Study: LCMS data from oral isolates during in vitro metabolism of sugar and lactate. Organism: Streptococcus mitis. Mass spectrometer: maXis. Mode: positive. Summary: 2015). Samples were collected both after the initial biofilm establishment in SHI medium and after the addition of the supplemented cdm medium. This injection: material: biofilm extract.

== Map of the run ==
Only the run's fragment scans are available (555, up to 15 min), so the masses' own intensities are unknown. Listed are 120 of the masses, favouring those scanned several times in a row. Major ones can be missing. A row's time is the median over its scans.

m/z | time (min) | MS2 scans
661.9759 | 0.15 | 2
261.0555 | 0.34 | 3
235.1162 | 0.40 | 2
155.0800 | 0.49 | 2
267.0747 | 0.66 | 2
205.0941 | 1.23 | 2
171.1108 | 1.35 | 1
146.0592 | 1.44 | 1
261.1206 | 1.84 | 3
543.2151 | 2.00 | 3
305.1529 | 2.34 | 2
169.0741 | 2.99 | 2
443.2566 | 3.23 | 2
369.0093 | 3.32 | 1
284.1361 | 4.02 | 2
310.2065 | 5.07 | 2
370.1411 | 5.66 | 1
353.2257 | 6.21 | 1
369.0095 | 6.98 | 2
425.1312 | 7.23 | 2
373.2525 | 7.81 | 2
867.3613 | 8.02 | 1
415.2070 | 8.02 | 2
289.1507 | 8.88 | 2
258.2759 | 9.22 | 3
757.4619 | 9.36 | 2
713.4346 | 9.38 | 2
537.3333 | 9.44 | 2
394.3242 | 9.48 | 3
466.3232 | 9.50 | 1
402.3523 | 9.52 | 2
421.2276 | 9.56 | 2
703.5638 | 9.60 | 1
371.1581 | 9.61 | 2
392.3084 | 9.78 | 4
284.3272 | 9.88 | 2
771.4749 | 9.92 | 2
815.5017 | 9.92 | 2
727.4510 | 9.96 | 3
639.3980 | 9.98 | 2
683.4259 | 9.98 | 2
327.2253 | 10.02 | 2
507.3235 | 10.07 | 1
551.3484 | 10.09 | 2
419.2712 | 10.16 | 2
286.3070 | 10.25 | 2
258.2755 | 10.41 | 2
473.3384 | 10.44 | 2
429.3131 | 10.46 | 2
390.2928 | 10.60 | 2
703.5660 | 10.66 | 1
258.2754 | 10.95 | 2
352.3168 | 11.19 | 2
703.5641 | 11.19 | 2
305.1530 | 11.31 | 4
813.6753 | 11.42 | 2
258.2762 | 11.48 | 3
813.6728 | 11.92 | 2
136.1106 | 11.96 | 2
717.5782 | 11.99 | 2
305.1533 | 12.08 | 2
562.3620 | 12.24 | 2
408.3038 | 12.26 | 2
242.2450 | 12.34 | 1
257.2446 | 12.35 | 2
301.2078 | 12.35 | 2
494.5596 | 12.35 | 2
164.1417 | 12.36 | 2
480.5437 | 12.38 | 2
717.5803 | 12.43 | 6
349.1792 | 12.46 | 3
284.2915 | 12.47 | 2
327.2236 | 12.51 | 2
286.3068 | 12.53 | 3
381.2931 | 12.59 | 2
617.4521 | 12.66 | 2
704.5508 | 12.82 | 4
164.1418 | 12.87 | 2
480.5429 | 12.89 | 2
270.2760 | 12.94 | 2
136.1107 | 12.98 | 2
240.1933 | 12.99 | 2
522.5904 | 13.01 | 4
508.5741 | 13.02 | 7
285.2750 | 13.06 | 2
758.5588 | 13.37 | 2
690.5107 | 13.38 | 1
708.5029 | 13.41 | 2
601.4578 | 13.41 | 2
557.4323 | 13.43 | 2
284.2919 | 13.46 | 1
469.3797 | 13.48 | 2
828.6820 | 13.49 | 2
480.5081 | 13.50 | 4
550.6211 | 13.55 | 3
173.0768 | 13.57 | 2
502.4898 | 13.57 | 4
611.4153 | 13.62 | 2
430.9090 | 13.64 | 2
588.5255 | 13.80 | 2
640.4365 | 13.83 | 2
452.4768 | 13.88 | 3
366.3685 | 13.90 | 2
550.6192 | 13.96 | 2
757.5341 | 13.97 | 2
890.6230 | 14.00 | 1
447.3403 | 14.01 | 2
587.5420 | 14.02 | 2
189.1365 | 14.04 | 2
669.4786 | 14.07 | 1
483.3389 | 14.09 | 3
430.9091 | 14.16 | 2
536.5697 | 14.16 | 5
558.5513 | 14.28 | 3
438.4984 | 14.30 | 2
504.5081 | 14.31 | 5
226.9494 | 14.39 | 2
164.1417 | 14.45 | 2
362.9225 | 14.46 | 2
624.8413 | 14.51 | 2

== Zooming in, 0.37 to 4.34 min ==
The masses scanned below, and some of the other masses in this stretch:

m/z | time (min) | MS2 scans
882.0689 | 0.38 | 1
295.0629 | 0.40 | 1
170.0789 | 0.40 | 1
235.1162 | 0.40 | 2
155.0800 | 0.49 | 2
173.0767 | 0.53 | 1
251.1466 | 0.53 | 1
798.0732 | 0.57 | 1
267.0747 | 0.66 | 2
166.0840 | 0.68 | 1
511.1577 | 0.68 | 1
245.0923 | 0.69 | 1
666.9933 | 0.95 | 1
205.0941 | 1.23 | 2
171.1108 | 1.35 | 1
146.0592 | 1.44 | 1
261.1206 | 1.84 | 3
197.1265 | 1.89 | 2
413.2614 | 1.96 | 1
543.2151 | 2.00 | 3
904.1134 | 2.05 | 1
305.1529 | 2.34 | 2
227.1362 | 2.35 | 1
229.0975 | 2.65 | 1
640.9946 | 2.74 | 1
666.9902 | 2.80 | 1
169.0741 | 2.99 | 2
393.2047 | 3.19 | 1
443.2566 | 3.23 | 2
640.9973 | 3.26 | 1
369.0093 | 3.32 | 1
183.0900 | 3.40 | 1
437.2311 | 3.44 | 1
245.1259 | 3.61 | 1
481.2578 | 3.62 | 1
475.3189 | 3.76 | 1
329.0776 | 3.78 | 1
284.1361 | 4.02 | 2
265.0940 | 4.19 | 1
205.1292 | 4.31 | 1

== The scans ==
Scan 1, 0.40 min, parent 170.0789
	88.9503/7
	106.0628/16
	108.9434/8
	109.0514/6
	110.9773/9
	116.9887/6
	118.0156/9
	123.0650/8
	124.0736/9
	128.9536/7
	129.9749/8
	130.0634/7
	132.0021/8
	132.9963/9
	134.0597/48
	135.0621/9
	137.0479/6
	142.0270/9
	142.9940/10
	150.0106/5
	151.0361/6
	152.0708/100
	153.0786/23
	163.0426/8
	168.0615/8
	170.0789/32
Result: Ion formula probably C6H13NNaO3+. Another ion of the same compound would help confirm this.

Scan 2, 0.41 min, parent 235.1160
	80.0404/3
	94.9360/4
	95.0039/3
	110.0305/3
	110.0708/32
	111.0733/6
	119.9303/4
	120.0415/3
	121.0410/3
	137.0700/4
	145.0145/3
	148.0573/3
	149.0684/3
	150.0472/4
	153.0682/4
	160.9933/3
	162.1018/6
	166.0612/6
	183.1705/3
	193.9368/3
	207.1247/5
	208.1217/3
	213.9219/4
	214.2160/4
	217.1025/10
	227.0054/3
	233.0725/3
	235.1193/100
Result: Mass differences fit H2O to 217.1025. Candidate ion formulas, none certain: C14H19OS+, score 0.10. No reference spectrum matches.

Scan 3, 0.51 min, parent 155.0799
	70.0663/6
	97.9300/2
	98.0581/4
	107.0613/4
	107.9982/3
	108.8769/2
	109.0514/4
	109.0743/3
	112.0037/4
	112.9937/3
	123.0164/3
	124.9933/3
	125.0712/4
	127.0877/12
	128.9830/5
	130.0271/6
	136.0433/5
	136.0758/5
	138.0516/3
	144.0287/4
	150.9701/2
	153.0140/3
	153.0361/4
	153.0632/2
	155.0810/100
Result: Mass differences fit NH3 to 138.0516, CH2O2 to 109.0743. Fragments with one fitting formula: 70.0663 C4H8N+. Formula: undetermined. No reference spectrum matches.

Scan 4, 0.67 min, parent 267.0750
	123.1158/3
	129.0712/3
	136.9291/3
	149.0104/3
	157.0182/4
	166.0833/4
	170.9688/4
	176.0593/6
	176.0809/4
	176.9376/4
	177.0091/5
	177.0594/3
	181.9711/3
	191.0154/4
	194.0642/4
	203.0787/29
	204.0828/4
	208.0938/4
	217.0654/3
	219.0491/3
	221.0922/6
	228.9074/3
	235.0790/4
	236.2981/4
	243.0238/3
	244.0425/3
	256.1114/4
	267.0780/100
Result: Ion formula probably C10H16N2NaO3S+. This scan alone may not settle the call.
Ranked candidates for C10H16N2O3S [M+Na]+:
- 22% Cyclo(L-Pro-OMet), C[S+]([O-])CCC1NC(=O)C2CCCN2C1=O
- 78% something else
Peak assignments:
- 166.0833 C7H13NNaO2+
- 177.0091 C6H6N2NaOS+ loss of C4H10O2
- 177.0594 C7H13O3S+ loss of C3H3N2Na
- 191.0154 C8H8NaO2S+ loss of C2H8N2O
- 194.0642 C10H12NOS+
- 203.0787 C9H12N2NaO2+ loss of CH4OS
- 208.0938 C9H15NNaO3+ loss of CHNS
- 217.0654 C8H13N2O3S+ loss of C2H3Na
- 267.0780 C10H16N2NaO3S+ (precursor)

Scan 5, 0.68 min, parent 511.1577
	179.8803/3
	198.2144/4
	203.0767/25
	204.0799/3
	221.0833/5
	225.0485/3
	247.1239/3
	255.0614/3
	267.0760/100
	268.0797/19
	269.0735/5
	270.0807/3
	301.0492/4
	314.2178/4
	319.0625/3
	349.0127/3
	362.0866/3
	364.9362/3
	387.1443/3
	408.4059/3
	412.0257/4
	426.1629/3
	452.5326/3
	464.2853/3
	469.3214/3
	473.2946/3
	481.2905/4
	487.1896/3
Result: Candidate ion formulas, none certain: C22H27N2O12+, score 0.13. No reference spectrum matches.

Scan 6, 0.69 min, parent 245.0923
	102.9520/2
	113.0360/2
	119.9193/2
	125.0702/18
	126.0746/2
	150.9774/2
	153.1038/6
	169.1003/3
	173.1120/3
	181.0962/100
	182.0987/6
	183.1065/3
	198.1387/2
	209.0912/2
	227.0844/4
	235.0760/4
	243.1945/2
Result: Ion formula probably C13H13N2O3+. This scan alone may not settle the call.

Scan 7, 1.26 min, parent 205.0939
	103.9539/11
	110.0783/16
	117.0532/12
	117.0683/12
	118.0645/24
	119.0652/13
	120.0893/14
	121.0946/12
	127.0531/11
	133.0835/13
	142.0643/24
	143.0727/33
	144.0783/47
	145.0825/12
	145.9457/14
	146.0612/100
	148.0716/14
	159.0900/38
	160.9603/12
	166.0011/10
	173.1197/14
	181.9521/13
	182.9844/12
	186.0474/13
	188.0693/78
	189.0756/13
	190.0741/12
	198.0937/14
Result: Candidate ion formulas, none certain: C9H14N2NaO2+, score 0.10. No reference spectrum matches.

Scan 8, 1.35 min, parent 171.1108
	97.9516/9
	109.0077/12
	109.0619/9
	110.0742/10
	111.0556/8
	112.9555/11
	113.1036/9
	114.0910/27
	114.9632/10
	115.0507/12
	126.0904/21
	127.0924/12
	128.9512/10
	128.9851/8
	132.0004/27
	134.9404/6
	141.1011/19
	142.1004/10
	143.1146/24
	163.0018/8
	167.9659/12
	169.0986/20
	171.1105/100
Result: Mass differences fit CO to 143.1146. Fragments with one fitting formula: 111.0556 C5H7N2O+. Formula: undetermined. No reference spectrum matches.

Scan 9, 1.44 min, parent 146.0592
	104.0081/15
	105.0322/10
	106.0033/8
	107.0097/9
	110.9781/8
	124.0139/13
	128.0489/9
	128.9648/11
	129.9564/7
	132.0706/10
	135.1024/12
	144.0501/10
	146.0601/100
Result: Ion formula probably C9H8NO+. This scan alone may not settle the call.

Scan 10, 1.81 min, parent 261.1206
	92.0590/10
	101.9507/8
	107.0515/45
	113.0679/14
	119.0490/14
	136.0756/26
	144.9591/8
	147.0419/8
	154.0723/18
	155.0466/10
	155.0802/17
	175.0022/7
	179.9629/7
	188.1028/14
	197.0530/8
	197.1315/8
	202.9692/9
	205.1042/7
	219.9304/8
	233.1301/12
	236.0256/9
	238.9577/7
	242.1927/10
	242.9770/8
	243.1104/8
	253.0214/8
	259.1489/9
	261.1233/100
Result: Mass differences fit H2O to 243.1104. Formula: undetermined. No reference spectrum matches.

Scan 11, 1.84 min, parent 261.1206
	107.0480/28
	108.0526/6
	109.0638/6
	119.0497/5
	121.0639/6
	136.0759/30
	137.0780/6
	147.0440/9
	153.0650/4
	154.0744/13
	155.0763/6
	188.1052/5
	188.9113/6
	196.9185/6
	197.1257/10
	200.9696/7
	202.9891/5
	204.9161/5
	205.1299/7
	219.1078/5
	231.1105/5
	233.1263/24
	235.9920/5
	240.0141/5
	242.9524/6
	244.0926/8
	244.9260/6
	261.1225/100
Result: Mass differences fit NH3 to 244.0926, CO to 233.1263, CH2O to 231.1105, C2H2O to 219.1078. Candidate ion formulas, none certain: C9H17N4O5+, score 0.86. The first would be C9H16N4O5 as [M+H]+. Assuming C9H17N4O5+: assigned ions: 244.0926 C9H14N3O5+, 233.1263 C8H17N4O4+, 231.1105 C8H15N4O4+, 219.1078 C7H15N4O4+, 205.1299 C7H17N4O3+, 153.0650 C7H9N2O2+, 136.0759 C8H10NO+, 109.0638 C7H9O+, 107.0480 C7H7O+. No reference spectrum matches.

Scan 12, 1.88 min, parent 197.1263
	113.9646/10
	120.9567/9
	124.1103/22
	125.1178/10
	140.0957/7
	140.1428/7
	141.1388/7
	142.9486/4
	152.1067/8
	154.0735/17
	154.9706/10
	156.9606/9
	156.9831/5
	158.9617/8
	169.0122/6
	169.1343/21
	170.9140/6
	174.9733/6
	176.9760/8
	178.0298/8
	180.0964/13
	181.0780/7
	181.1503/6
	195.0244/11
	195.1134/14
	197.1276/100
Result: Fragments with one fitting formula: 141.1388 C8H17N2+. Formula: undetermined. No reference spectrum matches.

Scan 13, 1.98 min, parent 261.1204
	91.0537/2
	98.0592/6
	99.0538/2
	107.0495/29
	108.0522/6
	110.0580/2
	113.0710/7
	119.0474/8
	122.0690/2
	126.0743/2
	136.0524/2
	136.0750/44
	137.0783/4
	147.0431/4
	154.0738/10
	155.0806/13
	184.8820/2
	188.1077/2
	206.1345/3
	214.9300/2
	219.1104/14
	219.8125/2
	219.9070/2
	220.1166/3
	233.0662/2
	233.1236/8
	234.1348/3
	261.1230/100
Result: Mass differences fit CO to 233.1236, C2H2O to 219.1104. Candidate ion formulas, none certain: C9H17N4O5+, score 0.65. The first would be C9H16N4O5 as [M+H]+. Assuming C9H17N4O5+: fragments: 233.1236 C8H17N4O4+, 155.0806 C7H11N2O2+, 136.0750 C8H10NO+, 113.0710 C5H9N2O+, 107.0495 C7H7O+, 99.0538 C4H7N2O+, 98.0592 C5H8NO+, 91.0537 C7H7+. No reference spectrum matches.

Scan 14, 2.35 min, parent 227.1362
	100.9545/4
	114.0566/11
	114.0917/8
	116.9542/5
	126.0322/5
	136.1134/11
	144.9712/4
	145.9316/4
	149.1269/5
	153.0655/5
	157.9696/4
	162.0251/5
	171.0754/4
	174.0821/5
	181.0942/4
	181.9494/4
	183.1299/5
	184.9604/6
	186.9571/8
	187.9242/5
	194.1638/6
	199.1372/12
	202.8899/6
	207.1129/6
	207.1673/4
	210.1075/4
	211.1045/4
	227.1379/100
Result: Mass differences fit NH3 to 210.1075, C2H6O to 181.0942. Fragments with one fitting formula: 136.1134 C9H14N+. Formula: undetermined. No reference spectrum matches.

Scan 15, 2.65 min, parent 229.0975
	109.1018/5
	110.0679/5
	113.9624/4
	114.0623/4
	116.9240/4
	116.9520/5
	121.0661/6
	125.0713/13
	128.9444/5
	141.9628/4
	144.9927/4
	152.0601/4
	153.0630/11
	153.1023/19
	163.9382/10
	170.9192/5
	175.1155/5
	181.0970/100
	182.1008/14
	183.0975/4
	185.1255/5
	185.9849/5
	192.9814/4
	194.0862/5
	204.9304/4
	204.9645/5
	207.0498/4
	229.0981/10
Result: Fragments with one fitting formula: 109.1018 C8H13+. Candidate ion formulas, none certain: C13H13N2O2+, score 0.33. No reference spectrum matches.

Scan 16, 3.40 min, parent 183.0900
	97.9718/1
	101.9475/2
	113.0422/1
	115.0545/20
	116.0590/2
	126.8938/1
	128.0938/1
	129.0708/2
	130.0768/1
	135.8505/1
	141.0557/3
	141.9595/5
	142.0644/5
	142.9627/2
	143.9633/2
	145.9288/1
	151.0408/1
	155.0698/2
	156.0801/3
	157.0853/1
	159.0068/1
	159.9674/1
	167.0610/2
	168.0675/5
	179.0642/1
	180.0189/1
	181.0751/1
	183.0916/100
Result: C12H11N2+; most likely C12H10N2 as [M+H]+. No structure assigned.
Ranked candidates for C12H10N2 [M+H]+:
- 11% Harman, Cc1nccc2c1[nH]c1ccccc12
- 89% something else
Peak assignments:
- 115.0545 C9H7+ loss of C3H4N2
- 129.0708 C10H9+ loss of C2H2N2
- 142.0644 C10H8N+ loss of C2H3N
- 156.0801 C11H10N+ loss of HCN
- 167.0610 C11H7N2+ loss of CH4
- 183.0916 C12H11N2+ (precursor)

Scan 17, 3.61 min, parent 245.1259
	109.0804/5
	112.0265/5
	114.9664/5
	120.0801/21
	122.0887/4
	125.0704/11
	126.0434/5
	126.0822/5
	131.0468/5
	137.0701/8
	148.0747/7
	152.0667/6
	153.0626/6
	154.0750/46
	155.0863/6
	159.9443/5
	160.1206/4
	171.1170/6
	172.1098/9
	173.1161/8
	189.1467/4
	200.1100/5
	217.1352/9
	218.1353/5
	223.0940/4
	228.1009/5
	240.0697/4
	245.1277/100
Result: Candidate ion formulas, none certain: C9H17N4O4+, score 0.52. The first would be C9H16N4O4 as [M+H]+. Assuming C9H17N4O4+: assigned ions: 152.0667 C3H10N3O4+, 137.0701 C7H9N2O+, 125.0704 C6H9N2O+, 120.0801 C8H10N+. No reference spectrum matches.

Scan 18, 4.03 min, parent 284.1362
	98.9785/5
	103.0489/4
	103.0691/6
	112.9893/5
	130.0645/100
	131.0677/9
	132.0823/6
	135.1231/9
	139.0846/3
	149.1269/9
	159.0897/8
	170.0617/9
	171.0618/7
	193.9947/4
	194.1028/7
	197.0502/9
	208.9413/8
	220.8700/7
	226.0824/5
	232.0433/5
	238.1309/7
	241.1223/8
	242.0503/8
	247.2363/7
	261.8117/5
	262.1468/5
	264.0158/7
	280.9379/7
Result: Formula: undetermined. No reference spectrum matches.

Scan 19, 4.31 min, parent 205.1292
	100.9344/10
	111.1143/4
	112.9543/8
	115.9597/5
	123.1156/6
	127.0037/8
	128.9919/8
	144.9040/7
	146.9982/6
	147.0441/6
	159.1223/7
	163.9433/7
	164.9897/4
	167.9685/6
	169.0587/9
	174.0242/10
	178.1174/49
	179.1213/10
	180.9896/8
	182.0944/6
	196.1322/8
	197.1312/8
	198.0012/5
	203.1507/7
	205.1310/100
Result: Mass differences fit HCN to 178.1174, CH2O2 to 159.1223. Formula: undetermined. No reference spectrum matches.

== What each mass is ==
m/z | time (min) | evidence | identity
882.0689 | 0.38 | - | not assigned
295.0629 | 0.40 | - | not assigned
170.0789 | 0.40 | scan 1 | tentatively C6H13NNaO3+
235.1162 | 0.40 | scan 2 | not assigned
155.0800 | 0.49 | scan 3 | not assigned
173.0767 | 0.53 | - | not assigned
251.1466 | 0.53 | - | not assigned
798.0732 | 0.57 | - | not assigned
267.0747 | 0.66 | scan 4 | tentatively C10H16N2NaO3S+
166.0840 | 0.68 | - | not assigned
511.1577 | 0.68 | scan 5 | not assigned
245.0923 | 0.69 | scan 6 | tentatively C13H13N2O3+
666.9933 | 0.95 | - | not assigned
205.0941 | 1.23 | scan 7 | not assigned
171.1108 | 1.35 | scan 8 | not assigned
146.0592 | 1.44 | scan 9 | tentatively C9H8NO+
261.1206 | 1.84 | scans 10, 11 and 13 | not assigned
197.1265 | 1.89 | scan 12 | not assigned
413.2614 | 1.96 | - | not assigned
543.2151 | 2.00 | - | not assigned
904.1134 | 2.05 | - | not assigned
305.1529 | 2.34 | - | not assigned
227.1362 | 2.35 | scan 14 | not assigned
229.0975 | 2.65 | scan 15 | not assigned
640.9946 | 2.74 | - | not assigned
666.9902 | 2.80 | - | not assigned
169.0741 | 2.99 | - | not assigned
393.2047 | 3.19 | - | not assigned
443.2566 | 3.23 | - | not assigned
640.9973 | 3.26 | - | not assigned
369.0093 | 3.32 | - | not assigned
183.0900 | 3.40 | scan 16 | probably C12H10N2 [M+H]+
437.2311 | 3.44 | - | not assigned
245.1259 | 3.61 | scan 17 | not assigned
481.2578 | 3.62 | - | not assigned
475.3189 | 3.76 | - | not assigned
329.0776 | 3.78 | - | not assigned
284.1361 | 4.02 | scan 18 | not assigned
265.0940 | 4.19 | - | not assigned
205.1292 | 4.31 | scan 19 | not assigned